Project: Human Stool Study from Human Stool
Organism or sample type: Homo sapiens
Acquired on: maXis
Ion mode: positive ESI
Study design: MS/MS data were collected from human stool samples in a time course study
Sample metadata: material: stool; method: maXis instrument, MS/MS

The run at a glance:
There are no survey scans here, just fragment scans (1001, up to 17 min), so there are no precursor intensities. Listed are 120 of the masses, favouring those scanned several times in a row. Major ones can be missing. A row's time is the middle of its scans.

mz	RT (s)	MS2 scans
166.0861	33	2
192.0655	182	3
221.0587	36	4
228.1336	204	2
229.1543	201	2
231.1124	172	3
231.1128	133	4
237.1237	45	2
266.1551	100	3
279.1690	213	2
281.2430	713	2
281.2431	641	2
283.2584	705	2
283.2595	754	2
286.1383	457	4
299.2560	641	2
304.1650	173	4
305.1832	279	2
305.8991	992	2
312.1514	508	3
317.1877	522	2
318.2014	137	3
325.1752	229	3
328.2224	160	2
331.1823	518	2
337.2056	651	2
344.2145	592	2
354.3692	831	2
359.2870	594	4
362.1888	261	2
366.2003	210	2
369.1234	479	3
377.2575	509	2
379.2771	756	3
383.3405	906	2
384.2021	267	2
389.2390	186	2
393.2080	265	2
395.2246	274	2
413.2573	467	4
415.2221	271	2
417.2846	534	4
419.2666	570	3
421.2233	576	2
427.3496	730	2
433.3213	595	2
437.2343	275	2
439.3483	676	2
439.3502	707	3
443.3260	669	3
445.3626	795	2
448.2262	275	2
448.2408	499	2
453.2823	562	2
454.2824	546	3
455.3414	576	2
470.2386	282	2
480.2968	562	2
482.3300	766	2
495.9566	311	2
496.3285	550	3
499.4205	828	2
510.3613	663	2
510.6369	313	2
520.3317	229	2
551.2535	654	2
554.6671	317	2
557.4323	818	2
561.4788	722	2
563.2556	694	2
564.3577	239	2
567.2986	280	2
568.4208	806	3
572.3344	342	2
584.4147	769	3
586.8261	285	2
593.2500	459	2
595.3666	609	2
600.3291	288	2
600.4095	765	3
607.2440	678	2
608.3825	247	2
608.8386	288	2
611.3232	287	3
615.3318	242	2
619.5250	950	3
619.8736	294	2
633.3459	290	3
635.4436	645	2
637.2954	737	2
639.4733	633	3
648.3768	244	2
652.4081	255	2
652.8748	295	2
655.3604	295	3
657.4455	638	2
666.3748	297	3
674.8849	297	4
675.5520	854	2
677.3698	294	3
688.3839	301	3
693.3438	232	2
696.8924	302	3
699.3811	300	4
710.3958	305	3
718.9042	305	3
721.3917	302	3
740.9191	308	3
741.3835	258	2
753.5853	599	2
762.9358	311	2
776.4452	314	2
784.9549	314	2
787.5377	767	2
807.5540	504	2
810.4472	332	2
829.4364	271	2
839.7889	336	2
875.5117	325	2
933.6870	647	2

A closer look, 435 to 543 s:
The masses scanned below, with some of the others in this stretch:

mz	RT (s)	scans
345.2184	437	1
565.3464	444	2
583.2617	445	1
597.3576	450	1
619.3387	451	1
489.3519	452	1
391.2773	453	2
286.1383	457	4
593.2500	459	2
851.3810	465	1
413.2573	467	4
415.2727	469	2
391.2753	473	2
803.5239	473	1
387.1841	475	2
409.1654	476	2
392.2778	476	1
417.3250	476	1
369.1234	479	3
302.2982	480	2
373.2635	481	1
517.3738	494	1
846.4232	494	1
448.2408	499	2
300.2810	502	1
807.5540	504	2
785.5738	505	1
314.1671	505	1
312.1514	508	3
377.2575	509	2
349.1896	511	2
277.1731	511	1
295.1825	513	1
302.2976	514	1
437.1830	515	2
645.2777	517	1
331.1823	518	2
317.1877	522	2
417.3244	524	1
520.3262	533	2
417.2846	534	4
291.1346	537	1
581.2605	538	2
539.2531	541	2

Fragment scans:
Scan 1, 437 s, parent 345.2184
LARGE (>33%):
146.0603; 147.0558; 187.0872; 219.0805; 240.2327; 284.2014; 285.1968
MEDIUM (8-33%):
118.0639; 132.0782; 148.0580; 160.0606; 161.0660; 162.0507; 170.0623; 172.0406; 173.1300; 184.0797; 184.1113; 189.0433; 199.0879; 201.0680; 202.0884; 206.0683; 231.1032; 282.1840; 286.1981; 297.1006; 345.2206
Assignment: Best ion formula, uncertain: C20H29N2O3+. A better scan would help confirm this. Estimated probability 0.72.

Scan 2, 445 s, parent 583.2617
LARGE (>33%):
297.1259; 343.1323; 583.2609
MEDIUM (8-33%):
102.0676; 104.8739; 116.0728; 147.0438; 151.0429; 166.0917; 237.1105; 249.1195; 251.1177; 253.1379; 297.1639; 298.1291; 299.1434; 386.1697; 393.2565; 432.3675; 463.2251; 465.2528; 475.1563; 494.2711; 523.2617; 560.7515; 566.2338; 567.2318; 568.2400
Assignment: Mass differences fit NH3 to 566.2338.

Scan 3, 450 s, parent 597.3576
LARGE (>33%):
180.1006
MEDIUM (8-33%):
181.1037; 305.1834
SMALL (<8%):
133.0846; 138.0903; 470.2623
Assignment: [M+H]+ of C33H48N4O6; best candidate, uncertain: Stercobilinogen, CCC1C(=O)NC(Cc2[nH]c(Cc3[nH]c(CC4NC(=O)C(C)C4CC)c(C)c3CCC(=O)O)c(CCC(=O)O)c2C)C1C. Estimated probability 0.70. Likely class: Tetrapyrroles and derivatives.
Ranked candidates for C33H48N4O6 [M+H]+:
Stercobilinogen, CCC1C(=O)NC(Cc2[nH]c(Cc3[nH]c(CC4NC(=O)C(C)C4CC)c(C)c3CCC(=O)O)c(CCC(=O)O)c2C)C1C, p=70%
something else, p=30%

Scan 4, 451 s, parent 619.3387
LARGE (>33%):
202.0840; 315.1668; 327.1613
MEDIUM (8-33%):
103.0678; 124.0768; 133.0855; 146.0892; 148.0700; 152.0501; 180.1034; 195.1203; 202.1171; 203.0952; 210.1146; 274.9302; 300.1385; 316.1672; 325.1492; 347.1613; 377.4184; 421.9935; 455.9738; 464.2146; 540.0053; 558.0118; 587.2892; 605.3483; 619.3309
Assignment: Appears at about the same time as scan 3, and together they fit one molecule, C33H48N4O6, as [M+H]+ there and [M+Na]+ here. [M+Na]+ of C33H48N4O6; best candidate, uncertain: Stercobilinogen, CCC1C(=O)NC(Cc2[nH]c(Cc3[nH]c(CC4NC(=O)C(C)C4CC)c(C)c3CCC(=O)O)c(CCC(=O)O)c2C)C1C. A better scan would help confirm this. Estimated probability 0.61.
Ranked candidates for C33H48N4O6 [M+Na]+:
Stercobilinogen, CCC1C(=O)NC(Cc2[nH]c(Cc3[nH]c(CC4NC(=O)C(C)C4CC)c(C)c3CCC(=O)O)c(CCC(=O)O)c2C)C1C, p=61%
something else, p=39%

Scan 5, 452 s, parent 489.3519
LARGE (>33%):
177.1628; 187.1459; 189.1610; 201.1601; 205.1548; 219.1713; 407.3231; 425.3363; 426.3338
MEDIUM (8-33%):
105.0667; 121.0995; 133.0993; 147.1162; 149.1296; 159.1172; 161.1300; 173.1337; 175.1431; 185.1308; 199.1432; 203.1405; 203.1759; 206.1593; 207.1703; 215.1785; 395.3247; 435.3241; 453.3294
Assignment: The ion is C30H49O5+. A better scan would help confirm this. Much of the strong signal is not assigned to this ion.

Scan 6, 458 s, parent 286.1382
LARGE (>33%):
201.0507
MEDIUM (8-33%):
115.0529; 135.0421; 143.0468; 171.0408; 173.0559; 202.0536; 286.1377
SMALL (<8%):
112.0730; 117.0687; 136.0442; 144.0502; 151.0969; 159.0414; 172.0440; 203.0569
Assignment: Ranked ion formulas (unconfirmed): C12H20N3O5+ 0.08.

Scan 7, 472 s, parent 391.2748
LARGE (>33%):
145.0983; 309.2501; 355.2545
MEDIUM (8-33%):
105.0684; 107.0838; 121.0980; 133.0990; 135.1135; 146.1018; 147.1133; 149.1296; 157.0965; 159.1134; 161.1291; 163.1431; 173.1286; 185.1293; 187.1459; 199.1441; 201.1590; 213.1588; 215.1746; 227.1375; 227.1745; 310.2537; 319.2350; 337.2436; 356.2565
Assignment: Mass differences fit 2 H2O to 355.2545, 3 H2O to 337.2436.

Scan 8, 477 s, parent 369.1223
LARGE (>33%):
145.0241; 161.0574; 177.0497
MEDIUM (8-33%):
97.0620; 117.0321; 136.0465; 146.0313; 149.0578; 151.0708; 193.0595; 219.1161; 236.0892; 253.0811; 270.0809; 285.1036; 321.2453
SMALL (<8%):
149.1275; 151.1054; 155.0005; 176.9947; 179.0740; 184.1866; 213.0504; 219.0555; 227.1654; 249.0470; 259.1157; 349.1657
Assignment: Ranked ion formulas (unconfirmed): C15H21N4O5S+ 0.10.

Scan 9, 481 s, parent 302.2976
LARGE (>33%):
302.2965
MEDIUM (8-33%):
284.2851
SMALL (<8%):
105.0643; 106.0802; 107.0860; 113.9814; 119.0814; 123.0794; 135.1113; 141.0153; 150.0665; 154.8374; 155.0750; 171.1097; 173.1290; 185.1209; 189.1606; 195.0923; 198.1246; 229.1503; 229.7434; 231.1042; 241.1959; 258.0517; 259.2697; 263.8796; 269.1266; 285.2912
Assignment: Mass differences fit H2O to 284.2851.

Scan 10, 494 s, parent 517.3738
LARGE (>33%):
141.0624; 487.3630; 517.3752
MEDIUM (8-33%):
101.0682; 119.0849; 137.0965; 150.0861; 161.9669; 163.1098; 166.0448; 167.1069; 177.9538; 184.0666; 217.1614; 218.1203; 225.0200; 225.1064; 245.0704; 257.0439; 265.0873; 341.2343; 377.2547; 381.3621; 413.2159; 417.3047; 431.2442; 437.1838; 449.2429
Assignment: Mass differences fit CH2O to 487.3630.

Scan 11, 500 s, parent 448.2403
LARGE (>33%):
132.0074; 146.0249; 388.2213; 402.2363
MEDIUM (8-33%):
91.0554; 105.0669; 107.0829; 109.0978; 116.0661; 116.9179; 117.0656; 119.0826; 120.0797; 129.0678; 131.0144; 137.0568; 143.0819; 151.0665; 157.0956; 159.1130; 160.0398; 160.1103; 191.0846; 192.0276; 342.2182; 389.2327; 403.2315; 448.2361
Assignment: Ranked ion formulas (unconfirmed): C23H34N3O6+ 0.11. Mass differences fit CH2O2 to 402.2363, C2H4O2 to 388.2213.

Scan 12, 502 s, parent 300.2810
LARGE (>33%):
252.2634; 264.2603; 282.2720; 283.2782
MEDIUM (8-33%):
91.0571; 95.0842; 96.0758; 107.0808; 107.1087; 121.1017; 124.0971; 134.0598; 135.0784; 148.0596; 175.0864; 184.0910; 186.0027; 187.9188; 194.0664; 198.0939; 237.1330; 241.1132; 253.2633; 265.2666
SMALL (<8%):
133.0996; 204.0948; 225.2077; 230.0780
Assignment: Mass differences fit H2O to 282.2720, 2 H2O to 264.2603.

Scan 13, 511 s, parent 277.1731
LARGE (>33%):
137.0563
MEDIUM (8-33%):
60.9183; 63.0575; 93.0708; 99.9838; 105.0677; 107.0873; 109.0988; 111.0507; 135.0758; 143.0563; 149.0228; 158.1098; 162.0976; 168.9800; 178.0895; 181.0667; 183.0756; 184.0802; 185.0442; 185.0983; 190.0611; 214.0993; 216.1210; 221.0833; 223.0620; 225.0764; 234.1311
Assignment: Small ions: 107.0873 C8H11+, 93.0708 C7H9+.

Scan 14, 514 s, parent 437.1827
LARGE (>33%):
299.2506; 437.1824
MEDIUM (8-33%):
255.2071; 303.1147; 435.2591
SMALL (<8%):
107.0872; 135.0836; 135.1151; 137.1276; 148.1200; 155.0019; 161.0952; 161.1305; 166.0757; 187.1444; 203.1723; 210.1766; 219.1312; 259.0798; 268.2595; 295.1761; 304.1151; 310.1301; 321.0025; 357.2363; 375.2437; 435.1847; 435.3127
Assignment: Small ions: 107.0872 C8H11+.

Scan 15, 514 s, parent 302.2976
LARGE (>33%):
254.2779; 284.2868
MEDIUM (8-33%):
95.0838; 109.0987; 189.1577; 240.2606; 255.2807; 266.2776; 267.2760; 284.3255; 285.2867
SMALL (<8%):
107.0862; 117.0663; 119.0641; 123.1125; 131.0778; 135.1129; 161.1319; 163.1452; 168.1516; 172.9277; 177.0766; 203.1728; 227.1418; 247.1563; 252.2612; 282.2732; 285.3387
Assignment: Mass differences fit H2O to 284.2868, 2 H2O to 266.2776.

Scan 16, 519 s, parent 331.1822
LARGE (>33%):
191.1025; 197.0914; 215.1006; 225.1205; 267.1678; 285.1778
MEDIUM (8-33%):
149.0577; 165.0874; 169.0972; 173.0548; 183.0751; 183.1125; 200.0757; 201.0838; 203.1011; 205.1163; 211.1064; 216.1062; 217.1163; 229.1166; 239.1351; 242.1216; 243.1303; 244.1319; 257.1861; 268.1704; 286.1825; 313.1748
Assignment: Mass differences fit CH2O2 to 285.1778, CH2O2 + H2O to 267.1678.

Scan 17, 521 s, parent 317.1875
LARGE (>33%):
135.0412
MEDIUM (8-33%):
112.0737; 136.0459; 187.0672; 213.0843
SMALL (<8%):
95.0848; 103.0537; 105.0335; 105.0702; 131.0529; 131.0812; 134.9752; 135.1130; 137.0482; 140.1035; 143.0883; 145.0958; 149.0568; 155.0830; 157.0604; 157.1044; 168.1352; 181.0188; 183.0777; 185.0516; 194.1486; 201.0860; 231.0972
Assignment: Best ion formula, uncertain: C18H25N2O3+. The call may need more than this one scan. Much of the strong signal is not assigned to this ion.

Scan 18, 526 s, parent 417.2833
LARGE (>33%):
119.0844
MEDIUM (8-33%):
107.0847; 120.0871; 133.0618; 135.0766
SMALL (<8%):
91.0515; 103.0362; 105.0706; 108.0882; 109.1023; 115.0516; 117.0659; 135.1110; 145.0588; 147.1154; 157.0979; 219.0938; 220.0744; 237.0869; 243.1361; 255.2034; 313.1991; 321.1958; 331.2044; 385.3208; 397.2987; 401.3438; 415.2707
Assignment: Best ion formula, uncertain: C24H40NaO4+. The selected precursor is its M+2 isotope peak. Estimated probability 0.63.

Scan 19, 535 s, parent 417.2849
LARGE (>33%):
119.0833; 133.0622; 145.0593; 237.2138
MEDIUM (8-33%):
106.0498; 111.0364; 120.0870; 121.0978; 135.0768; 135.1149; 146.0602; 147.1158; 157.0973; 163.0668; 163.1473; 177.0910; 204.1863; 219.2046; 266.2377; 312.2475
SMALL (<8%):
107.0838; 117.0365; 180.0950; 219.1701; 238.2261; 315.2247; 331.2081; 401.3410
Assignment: Small ions: 145.0593 C5H9N2O3+.

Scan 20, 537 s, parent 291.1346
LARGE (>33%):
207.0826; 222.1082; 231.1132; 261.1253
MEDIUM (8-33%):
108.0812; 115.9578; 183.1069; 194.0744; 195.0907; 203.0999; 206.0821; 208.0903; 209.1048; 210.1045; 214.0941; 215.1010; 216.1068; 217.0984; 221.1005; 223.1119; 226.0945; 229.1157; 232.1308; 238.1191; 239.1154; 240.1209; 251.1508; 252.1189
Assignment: Mass differences fit CH2O to 261.1253, C2H4O2 to 231.1132.

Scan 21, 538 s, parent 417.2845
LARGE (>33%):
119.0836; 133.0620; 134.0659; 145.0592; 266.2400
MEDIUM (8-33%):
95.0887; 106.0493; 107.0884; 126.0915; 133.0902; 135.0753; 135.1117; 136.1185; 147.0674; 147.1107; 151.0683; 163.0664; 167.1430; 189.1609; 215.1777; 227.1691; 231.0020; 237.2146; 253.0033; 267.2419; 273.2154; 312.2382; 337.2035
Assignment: Small ions: 145.0592 C5H9N2O3+, 106.0493 C3H8NO3+.

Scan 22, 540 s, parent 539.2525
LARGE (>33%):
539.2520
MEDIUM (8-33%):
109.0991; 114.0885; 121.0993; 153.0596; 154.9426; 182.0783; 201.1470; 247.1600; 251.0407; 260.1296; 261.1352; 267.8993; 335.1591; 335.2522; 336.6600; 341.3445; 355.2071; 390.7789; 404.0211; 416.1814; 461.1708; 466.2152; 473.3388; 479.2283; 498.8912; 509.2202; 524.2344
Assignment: Mass differences fit C2H4O2 to 479.2283.

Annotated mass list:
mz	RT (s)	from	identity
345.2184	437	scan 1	tentatively C20H29N2O3+
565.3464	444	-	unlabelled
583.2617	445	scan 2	unlabelled
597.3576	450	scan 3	tentatively Stercobilinogen, C33H48N4O6 [M+H]+
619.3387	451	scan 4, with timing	probably [M+Na]+ of the molecule that gives 597.3576 (tentatively Stercobilinogen)
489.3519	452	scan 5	probably C30H49O5+ (the spectrum may be mixed)
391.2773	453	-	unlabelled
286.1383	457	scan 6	unlabelled
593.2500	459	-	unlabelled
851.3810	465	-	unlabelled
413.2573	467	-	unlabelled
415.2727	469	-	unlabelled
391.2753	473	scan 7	unlabelled
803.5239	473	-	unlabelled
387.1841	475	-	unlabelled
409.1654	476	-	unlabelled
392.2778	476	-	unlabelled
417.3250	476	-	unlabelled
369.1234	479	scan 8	unlabelled
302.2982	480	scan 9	unlabelled
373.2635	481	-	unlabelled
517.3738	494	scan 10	unlabelled
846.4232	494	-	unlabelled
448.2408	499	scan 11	unlabelled
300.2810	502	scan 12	unlabelled
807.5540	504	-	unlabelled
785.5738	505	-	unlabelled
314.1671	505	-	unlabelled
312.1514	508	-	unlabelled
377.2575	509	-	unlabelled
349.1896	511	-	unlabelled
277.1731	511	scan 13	unlabelled
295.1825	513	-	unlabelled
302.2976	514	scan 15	unlabelled
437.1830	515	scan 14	unlabelled
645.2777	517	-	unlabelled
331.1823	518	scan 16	unlabelled
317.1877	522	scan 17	tentatively C18H25N2O3+ (the spectrum may be mixed)
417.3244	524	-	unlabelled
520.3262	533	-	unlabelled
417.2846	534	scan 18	perhaps an isotope peak of C24H40NaO4+
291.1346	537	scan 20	unlabelled
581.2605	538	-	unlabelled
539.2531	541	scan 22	unlabelled

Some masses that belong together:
- At 450 s, 2 masses probably come from one molecule, tentatively Stercobilinogen (C33H48N4O6): 597.3576 [M+H]+ and 619.3387 [M+Na]+.